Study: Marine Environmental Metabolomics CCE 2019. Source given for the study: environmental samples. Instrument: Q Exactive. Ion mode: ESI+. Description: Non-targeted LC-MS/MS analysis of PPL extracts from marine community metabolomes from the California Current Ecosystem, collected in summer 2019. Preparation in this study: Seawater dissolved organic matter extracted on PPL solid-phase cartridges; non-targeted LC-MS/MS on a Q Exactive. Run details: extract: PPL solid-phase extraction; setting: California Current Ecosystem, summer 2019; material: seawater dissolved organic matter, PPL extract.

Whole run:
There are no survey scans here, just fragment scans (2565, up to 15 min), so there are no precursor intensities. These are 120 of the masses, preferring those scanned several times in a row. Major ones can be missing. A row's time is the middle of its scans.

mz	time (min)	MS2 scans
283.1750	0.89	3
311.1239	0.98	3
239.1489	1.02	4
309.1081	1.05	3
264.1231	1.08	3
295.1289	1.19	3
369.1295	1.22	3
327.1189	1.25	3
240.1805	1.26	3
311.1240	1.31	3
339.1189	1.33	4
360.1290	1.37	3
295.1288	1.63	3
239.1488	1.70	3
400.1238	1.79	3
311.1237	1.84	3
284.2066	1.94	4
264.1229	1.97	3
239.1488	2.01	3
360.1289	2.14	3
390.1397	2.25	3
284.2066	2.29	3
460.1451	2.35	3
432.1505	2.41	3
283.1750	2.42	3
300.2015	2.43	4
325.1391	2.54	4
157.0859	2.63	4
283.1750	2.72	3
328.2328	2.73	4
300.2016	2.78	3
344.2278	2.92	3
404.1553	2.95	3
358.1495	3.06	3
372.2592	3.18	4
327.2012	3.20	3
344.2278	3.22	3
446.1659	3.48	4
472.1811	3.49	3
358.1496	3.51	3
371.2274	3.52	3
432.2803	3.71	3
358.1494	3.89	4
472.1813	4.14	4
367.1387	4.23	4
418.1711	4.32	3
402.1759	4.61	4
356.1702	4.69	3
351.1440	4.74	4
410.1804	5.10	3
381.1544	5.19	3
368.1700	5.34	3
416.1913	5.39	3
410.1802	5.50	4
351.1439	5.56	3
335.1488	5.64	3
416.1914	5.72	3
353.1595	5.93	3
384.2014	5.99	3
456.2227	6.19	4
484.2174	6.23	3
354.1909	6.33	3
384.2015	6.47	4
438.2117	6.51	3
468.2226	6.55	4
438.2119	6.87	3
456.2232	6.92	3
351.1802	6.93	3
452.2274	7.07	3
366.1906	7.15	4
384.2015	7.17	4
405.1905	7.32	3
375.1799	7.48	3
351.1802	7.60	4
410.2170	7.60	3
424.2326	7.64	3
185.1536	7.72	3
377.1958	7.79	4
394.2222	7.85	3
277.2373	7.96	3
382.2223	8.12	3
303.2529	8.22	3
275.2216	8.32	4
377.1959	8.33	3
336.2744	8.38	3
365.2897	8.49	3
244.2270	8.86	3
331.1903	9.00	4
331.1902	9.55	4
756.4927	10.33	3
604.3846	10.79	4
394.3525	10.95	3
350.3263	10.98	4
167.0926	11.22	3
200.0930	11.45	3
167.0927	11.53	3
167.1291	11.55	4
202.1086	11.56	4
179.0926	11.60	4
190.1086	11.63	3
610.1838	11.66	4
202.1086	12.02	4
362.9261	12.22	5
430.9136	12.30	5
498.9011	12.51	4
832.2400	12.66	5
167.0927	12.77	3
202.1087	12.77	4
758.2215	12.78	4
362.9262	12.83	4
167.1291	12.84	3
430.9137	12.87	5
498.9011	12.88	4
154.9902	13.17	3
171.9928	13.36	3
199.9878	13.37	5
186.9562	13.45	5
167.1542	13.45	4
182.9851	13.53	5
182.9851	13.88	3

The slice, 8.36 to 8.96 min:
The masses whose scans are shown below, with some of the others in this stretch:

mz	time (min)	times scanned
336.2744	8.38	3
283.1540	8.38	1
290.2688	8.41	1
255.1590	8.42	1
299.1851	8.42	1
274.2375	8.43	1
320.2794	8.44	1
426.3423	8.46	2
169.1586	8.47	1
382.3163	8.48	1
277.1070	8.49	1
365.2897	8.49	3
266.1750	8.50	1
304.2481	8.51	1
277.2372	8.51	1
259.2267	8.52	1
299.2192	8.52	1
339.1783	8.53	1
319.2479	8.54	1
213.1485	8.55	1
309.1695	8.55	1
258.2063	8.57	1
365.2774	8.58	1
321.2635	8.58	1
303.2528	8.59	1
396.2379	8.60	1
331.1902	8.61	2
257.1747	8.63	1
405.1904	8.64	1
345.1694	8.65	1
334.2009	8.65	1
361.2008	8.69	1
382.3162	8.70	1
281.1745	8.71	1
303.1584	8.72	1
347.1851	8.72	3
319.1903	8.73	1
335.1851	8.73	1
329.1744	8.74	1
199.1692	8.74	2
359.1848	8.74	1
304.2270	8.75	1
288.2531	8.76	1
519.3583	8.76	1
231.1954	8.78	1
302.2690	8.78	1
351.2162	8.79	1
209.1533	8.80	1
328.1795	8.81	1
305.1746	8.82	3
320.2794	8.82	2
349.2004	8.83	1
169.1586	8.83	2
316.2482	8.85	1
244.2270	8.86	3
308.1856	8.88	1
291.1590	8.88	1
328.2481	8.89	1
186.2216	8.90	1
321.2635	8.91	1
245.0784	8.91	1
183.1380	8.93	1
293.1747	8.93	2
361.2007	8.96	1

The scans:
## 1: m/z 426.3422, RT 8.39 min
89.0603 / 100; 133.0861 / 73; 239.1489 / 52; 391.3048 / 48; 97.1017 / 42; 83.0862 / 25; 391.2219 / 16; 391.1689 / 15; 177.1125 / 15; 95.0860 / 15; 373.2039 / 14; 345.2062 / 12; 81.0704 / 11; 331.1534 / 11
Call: Ion C21H48NO7+, likely [M+NH4]+ of C21H44O7; structure open.
Chance of each structure for C21H44O7 [M+NH4]+:
CCCCCCCCCC(O)COCCOCCOCCOCCOCCO: 0.14
OCCCCCCCCCCCOCCOCCOCCOCCOCCO (in silico): 0.09
none of these: 0.77
Peak formulas, by exact mass:
239.1489 C10H23O6+
177.1125 C8H17O4+
133.0861 C6H13O3+
97.1017 C7H13+
95.0860 C7H11+
89.0603 C4H9O2+
83.0862 C6H11+
81.0704 C6H9+

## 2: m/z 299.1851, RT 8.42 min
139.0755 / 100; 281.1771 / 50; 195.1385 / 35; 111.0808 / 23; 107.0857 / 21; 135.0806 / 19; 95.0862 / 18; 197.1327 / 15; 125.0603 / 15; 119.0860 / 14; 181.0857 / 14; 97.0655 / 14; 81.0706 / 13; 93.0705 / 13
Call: Ion C16H27O5+, likely [M+H]+ of C16H26O5; structure open.
Peak formulas, by exact mass:
197.1327 C15H17+
195.1385 C12H19O2+
181.0857 C10H13O3+
139.0755 C8H11O2+
135.0806 C9H11O+
125.0603 C7H9O2+
119.0860 C9H11+
111.0808 C7H11O+
107.0857 C8H11+
97.0655 C6H9O+
95.0862 C7H11+
93.0705 C7H9+
81.0706 C6H9+

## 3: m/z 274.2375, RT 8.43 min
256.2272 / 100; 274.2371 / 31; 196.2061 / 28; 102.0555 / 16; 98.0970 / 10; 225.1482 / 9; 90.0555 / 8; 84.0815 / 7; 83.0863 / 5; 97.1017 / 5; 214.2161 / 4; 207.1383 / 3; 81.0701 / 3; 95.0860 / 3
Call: Ion C15H32NO3+, likely [M+H]+ of C15H31NO3; structure open. Class: Carboxylic acids and derivatives.
Peak formulas, by exact mass:
274.2371 C15H32NO3+ (precursor)
256.2272 C15H30NO2+
196.2061 C13H26N+
102.0555 C4H8NO2+
98.0970 C6H12N+
97.1017 C7H13+
90.0555 C3H8NO2+
84.0815 C5H10N+
83.0863 C6H11+

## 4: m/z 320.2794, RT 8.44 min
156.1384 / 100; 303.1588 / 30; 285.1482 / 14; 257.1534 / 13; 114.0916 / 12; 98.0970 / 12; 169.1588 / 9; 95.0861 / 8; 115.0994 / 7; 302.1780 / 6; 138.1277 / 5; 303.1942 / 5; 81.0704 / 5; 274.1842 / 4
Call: Ion formula probably C17H38NO4+.
Peak formulas, by exact mass:
169.1588 C11H21O+
156.1384 C9H18NO+
138.1277 C9H16N+
114.0916 C6H12NO+
98.0970 C6H12N+
95.0861 C7H11+
81.0704 C6H9+

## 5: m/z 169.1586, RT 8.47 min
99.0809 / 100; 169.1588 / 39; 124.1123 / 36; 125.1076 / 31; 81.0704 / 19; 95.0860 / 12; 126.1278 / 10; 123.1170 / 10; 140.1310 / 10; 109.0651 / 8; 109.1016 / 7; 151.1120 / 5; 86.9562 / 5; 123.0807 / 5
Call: Ion C11H21O+, likely [M+H]+ of C11H20O; structure open.
Peak formulas, by exact mass:
169.1588 C11H21O+ (precursor)
123.1170 C9H15+
109.1016 C8H13+
99.0809 C6H11O+
95.0860 C7H11+
81.0704 C6H9+

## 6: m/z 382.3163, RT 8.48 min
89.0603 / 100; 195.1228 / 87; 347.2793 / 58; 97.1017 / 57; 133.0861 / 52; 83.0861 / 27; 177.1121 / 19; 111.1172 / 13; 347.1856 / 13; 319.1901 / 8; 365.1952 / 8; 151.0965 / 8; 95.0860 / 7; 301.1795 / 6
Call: Ion C19H44NO6+, likely [M+NH4]+ of C19H40O6; structure open.
Chance of each structure for C19H40O6 [M+NH4]+:
CCCCCCCCCC(O)COCCOCCOCCOCCO: 0.14
OCCCCCCCCCCCOCCOCCOCCOCCO (in silico): 0.04
none of these: 0.82
Peak formulas, by exact mass:
347.2793 C19H39O5+
195.1228 C8H19O5+
177.1121 C8H17O4+
151.0965 C6H15O4+
133.0861 C6H13O3+
111.1172 C8H15+
97.1017 C7H13+
95.0860 C7H11+
89.0603 C4H9O2+
83.0861 C6H11+

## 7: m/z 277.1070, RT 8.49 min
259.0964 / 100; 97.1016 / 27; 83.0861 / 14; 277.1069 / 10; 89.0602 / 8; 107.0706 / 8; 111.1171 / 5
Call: Ion C15H17O5+, likely [M+H]+ of C15H16O5; structure open.
Peak formulas, by exact mass:
277.1069 C15H17O5+ (precursor)
259.0964 C15H15O4+
107.0706 C4H11O3+
97.1016 C7H13+
89.0602 C4H9O2+
83.0861 C6H11+

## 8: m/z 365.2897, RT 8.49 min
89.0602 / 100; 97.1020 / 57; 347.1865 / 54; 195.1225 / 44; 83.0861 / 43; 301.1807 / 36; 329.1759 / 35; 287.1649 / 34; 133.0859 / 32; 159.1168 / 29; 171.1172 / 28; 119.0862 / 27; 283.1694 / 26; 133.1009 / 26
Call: Elutes with scan 6, and the two masses fit one molecule, C19H40O6, as [M+NH4]+ there and [M+H]+ here. That would make the ion C19H41O6+.
Peak formulas, by exact mass:
195.1225 C8H19O5+
171.1172 C13H15+
159.1168 C12H15+
133.1009 C10H13+
133.0859 C6H13O3+
119.0862 C9H11+
97.1020 C7H13+
89.0602 C4H9O2+
83.0861 C6H11+

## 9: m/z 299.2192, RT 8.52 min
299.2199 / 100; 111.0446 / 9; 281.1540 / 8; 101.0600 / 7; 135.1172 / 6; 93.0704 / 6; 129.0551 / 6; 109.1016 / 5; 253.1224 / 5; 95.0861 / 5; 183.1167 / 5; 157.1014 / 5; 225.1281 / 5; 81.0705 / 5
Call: Composition C15H32NaO4+; not identified further. This ion alone may not settle the call.

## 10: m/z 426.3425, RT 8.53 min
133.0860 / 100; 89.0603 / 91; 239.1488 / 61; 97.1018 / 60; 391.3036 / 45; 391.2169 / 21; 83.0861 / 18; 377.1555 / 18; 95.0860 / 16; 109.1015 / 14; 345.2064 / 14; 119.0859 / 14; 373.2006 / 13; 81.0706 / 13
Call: Ion formula probably C21H48NO7+. The call may need more than this one scan.
Chance of each structure for C21H44O7 [M+NH4]+:
CCCCCCCCCOCCOCCOCCOCCOCCOCCO: 0.14
none of these: 0.86
Peak formulas, by exact mass:
239.1488 C10H23O6+
133.0860 C6H13O3+
119.0859 C9H11+
109.1015 C8H13+
97.1018 C7H13+
95.0860 C7H11+
89.0603 C4H9O2+
83.0861 C6H11+
81.0706 C6H9+

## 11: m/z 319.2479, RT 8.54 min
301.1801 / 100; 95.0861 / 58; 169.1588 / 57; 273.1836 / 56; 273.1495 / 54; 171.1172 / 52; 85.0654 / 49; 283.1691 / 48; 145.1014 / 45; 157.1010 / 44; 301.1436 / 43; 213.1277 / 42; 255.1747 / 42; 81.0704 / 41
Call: Ion formula probably C17H35O5+. This ion alone may not settle the call.

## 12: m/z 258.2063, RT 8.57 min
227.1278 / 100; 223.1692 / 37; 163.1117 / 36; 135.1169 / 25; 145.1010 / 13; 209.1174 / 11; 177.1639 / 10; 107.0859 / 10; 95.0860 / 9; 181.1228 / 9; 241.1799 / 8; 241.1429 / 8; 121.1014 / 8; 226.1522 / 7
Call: Ion C14H28NO3+, likely [M+NH4]+ of C14H24O3; structure open. Some main peaks are unassigned, so the spectrum may be mixed.

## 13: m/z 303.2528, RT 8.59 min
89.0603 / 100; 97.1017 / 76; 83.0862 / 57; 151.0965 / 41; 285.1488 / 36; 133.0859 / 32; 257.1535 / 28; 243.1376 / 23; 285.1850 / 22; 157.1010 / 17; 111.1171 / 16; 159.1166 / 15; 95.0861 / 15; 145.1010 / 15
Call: Ion C17H35O4+, likely [M+H]+ of C17H34O4; structure open.
Peak formulas, by exact mass:
159.1166 C12H15+
151.0965 C6H15O4+
145.1010 C11H13+
111.1171 C8H15+
97.1017 C7H13+
95.0861 C7H11+
83.0862 C6H11+

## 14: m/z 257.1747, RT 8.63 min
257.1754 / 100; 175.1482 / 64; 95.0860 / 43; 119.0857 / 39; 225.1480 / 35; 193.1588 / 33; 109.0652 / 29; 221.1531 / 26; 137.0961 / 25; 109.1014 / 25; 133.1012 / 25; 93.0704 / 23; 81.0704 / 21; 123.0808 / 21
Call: Composition C14H25O4+; not identified further.
Peak formulas, by exact mass:
257.1754 C14H25O4+ (precursor)
193.1588 C13H21O+
175.1482 C13H19+
137.0961 C9H13O+
133.1012 C10H13+
123.0808 C8H11O+
119.0857 C9H11+
109.1014 C8H13+
109.0652 C7H9O+
95.0860 C7H11+
93.0704 C7H9+
81.0704 C6H9+

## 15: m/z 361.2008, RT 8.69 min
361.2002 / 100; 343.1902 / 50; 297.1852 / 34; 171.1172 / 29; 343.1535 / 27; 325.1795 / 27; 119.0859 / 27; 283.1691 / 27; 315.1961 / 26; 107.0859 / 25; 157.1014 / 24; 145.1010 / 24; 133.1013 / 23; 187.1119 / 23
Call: Composition C21H29O5+; not identified further.
Peak formulas, by exact mass:
361.2002 C21H29O5+ (precursor)
315.1961 C20H27O3+
297.1852 C20H25O2+
187.1119 C13H15O+
171.1172 C13H15+
157.1014 C12H13+
145.1010 C11H13+
133.1013 C10H13+
119.0859 C9H11+
107.0859 C8H11+

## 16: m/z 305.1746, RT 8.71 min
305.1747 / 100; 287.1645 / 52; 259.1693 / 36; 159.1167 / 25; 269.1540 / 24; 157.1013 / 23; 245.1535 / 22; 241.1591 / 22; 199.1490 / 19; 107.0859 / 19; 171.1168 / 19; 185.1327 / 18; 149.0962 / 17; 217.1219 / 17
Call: Composition C18H25O4+; not identified further.
Peak formulas, by exact mass:
305.1747 C18H25O4+ (precursor)
287.1645 C18H23O3+
269.1540 C18H21O2+
259.1693 C17H23O2+
245.1535 C16H21O2+
241.1591 C17H21O+
199.1490 C15H19+
185.1327 C14H17+
171.1168 C13H15+
159.1167 C12H15+
157.1013 C12H13+
149.0962 C10H13O+
107.0859 C8H11+

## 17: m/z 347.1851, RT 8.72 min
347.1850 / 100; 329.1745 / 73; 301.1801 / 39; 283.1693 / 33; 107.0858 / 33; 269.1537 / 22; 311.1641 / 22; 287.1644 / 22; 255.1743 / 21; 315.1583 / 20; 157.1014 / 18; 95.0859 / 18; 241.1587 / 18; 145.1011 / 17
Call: Composition C20H27O5+; not identified further.
Peak formulas, by exact mass:
347.1850 C20H27O5+ (precursor)
301.1801 C19H25O3+
287.1644 C18H23O3+
283.1693 C19H23O2+
269.1537 C18H21O2+
255.1743 C18H23O+
241.1587 C17H21O+
157.1014 C12H13+
145.1011 C11H13+
107.0858 C8H11+
95.0859 C7H11+

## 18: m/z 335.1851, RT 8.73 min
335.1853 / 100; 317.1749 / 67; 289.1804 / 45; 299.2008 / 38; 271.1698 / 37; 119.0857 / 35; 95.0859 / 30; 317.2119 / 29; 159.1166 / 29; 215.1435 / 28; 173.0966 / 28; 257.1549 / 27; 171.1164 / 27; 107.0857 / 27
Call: Composition C19H27O5+; not identified further.
Peak formulas, by exact mass:
335.1853 C19H27O5+ (precursor)
317.1749 C19H25O4+
289.1804 C18H25O3+
271.1698 C18H23O2+
257.1549 C17H21O2+
215.1435 C15H19O+
173.0966 C12H13O+
171.1164 C13H15+
159.1166 C12H15+
119.0857 C9H11+
107.0857 C8H11+
95.0859 C7H11+

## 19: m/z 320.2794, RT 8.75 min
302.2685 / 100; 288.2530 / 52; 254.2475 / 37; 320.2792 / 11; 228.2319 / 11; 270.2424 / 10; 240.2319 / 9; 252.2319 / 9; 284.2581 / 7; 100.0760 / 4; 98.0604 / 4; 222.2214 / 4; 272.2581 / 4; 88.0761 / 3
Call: Ion C17H38NO4+, likely [M+H]+ of C17H37NO4; structure open.

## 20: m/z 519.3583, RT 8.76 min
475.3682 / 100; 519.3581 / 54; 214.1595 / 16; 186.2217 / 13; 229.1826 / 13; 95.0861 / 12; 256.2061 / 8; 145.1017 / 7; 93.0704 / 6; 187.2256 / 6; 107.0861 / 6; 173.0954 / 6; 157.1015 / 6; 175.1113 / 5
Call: Ion formula probably C33H47N2O3+.

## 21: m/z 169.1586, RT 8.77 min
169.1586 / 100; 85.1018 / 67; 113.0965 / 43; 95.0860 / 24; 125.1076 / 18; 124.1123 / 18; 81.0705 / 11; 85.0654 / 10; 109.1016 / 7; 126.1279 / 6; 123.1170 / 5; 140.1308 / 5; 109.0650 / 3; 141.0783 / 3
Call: Ion C11H21O+, likely [M+H]+ of C11H20O; structure open.
Peak formulas, by exact mass:
169.1586 C11H21O+ (precursor)
123.1170 C9H15+
113.0965 C7H13O+
109.1016 C8H13+
95.0860 C7H11+
85.1018 C6H13+
85.0654 C5H9O+
81.0705 C6H9+

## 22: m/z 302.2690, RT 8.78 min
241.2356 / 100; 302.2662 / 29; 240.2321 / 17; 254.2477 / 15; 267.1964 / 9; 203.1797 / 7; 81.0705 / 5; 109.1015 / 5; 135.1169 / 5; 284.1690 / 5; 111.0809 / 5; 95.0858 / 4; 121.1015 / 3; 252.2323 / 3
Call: Appears at about the same time as scan 19, and together they fit one molecule, C17H37NO4, as [M+H]+ there and [M+H-H2O]+ here. That would make the ion C17H36NO3+.

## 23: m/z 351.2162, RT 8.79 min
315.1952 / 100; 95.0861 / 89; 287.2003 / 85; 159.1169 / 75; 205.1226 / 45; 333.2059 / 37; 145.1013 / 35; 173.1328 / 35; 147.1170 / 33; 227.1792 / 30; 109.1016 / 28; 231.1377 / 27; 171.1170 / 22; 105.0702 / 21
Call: Ion C20H31O5+, likely [M+H]+ of C20H30O5; structure open.
Peak formulas, by exact mass:
231.1377 C15H19O2+
227.1792 C17H23+
205.1226 C13H17O2+
173.1328 C13H17+
171.1170 C13H15+
159.1169 C12H15+
147.1170 C11H15+
145.1013 C11H13+
109.1016 C8H13+
105.0702 C8H9+
95.0861 C7H11+

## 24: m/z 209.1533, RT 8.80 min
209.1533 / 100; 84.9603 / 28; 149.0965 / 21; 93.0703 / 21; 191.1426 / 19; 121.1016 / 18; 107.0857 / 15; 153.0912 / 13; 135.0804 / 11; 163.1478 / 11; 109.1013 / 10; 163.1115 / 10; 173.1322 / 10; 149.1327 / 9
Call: Composition C13H21O2+; not identified further.
Peak formulas, by exact mass:
209.1533 C13H21O2+ (precursor)
173.1322 C13H17+
163.1478 C12H19+
163.1115 C11H15O+
153.0912 C9H13O2+
149.1327 C11H17+
149.0965 C10H13O+
135.0804 C9H11O+
121.1016 C9H13+
109.1013 C8H13+
107.0857 C8H11+
93.0703 C7H9+

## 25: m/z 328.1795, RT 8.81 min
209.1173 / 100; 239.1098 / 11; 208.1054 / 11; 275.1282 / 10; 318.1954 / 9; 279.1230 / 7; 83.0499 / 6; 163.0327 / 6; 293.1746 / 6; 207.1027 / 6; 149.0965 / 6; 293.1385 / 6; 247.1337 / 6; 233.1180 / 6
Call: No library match. No formula scored well. Small ions: 149.0965 C10H13O+, 83.0499 C5H7O+.

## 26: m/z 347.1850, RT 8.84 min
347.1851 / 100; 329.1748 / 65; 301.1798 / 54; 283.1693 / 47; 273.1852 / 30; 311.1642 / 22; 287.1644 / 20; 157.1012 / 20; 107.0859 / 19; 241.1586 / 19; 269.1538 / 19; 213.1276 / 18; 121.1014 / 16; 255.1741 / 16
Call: Composition C20H27O5+; not identified further.
Chance of each structure:
CC12CCC3(O)C(=CC4OC(=O)C5(C)CCCC3(C)C45)C1OC(=O)C2 as [M+H]+: 0.06
Penioxalicin, C=C1CC2OC(=O)C(C)C2C(C)(CC(=O)O)C1CCC(C)=C(C)C(=O)O as [M+H-H2O]+: 0.05
guidongnin B, CC1C(=O)C23CC1CCC2C1(CCCC2(C)COC(=O)C21)COC3=O as [M+H]+: 0.05
none of these: 0.84
Peak formulas, by exact mass:
347.1851 C20H27O5+ (precursor)
329.1748 C20H25O4+
311.1642 C20H23O3+
287.1644 C18H23O3+
283.1693 C19H23O2+
273.1852 C18H25O2+
269.1538 C18H21O2+
241.1586 C17H21O+
213.1276 C15H17O+
157.1012 C12H13+
121.1014 C9H13+
107.0859 C8H11+

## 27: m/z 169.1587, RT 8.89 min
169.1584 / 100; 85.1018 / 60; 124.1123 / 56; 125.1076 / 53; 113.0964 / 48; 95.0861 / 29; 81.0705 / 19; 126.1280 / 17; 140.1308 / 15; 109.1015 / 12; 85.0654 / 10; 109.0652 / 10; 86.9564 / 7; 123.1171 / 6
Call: Ion C11H21O+, likely [M+H]+ of C11H20O; structure open.
Peak formulas, by exact mass:
169.1584 C11H21O+ (precursor)
123.1171 C9H15+
113.0964 C7H13O+
109.1015 C8H13+
95.0861 C7H11+
85.1018 C6H13+
85.0654 C5H9O+
81.0705 C6H9+

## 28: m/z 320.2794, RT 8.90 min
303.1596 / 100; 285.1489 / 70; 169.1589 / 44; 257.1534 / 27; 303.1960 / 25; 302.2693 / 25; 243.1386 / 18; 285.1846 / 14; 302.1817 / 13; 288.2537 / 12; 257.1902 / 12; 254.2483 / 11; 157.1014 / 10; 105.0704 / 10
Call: Composition C17H38NO4+; not identified further. This scan alone may not settle the call. Some main peaks are unassigned, so the spectrum may be mixed.

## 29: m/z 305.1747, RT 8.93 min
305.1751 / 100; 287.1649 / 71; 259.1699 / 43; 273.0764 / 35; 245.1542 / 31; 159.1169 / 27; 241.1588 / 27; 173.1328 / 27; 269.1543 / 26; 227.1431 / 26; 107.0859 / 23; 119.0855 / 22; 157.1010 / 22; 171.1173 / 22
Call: Composition C18H25O4+; not identified further.
Peak formulas, by exact mass:
305.1751 C18H25O4+ (precursor)
287.1649 C18H23O3+
269.1543 C18H21O2+
259.1699 C17H23O2+
245.1542 C16H21O2+
241.1588 C17H21O+
227.1431 C16H19O+
173.1328 C13H17+
171.1173 C13H15+
159.1169 C12H15+
157.1010 C12H13+
119.0855 C9H11+
107.0859 C8H11+

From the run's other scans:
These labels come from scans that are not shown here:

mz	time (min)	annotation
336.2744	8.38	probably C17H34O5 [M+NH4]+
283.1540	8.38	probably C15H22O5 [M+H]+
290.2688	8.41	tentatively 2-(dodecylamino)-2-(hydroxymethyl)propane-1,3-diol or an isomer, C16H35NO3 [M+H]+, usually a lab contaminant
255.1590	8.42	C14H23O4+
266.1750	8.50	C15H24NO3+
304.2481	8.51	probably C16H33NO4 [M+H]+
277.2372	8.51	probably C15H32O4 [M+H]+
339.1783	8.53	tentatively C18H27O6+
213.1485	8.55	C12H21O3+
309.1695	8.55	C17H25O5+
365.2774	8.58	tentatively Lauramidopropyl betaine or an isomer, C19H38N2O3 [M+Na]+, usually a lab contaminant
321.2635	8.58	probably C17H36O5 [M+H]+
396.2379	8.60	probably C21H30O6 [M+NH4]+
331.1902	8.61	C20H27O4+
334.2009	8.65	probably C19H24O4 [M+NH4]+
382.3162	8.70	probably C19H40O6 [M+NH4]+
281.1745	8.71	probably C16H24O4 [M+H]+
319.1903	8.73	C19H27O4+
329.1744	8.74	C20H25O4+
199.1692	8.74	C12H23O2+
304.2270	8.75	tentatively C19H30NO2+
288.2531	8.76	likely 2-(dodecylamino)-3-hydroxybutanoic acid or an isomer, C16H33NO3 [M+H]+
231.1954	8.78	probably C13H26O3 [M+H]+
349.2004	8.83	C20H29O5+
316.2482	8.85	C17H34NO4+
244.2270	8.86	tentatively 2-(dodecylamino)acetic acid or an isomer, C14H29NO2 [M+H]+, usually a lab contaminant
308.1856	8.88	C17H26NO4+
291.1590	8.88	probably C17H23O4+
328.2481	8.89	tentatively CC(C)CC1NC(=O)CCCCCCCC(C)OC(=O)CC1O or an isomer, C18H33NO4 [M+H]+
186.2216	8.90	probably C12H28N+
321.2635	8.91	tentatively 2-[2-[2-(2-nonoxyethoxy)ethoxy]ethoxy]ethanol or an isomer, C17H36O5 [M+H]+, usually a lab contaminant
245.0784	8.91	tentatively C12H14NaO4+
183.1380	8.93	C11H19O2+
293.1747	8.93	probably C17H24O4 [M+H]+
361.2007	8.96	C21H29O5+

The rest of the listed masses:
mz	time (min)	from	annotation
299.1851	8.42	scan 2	probably C16H26O5 [M+H]+
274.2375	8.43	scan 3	probably C15H31NO3 [M+H]+
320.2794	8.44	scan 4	tentatively C17H38NO4+
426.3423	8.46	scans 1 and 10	probably C21H44O7 [M+NH4]+
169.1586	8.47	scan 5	probably C11H20O [M+H]+
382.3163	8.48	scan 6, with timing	probably [M+NH4]+ of the molecule that gives 365.2897 (C19H40O6)
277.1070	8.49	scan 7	probably C15H16O5 [M+H]+
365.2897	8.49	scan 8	probably C19H40O6 [M+H]+
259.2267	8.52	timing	probably [M+H-H2O]+ of the molecule that gives 277.2372 (C15H32O4)
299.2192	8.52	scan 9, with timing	probably [M+Na]+ of the molecule that gives 277.2372 (C15H32O4)
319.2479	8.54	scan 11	tentatively C17H35O5+
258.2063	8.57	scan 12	probably C14H24O3 [M+NH4]+ (the spectrum may be mixed)
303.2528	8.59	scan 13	probably C17H34O4 [M+H]+
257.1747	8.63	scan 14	C14H25O4+
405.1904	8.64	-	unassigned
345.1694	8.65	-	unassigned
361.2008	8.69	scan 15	C21H29O5+
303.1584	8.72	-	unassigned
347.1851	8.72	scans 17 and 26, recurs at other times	C20H27O5+ (perhaps background, or a peak's tail)
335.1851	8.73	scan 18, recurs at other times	C19H27O5+ (perhaps background, or a peak's tail)
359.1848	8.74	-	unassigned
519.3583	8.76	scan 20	tentatively C33H47N2O3+
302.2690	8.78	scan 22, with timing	probably [M+H-H2O]+ of the molecule that gives 320.2794 (C17H37NO4)
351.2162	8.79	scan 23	probably C20H30O5 [M+H]+
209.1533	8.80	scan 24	C13H21O2+
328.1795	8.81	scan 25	unassigned
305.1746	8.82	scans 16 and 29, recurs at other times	C18H25O4+ (perhaps background, or a peak's tail)
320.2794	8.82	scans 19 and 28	probably C17H37NO4 [M+H]+
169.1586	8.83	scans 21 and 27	probably C11H20O [M+H]+

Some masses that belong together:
- At 8.49 min, 2 masses probably come from one molecule, C19H40O6: 365.2897 [M+H]+ and 382.3163 [M+NH4]+.
- At 8.51 min, 3 masses probably come from one molecule, C15H32O4: 277.2372 [M+H]+, 299.2192 [M+Na]+ and 259.2267 [M+H-H2O]+.
- At 8.82 min, 2 masses probably come from one molecule, C17H37NO4: 320.2794 [M+H]+ and 302.2690 [M+H-H2O]+.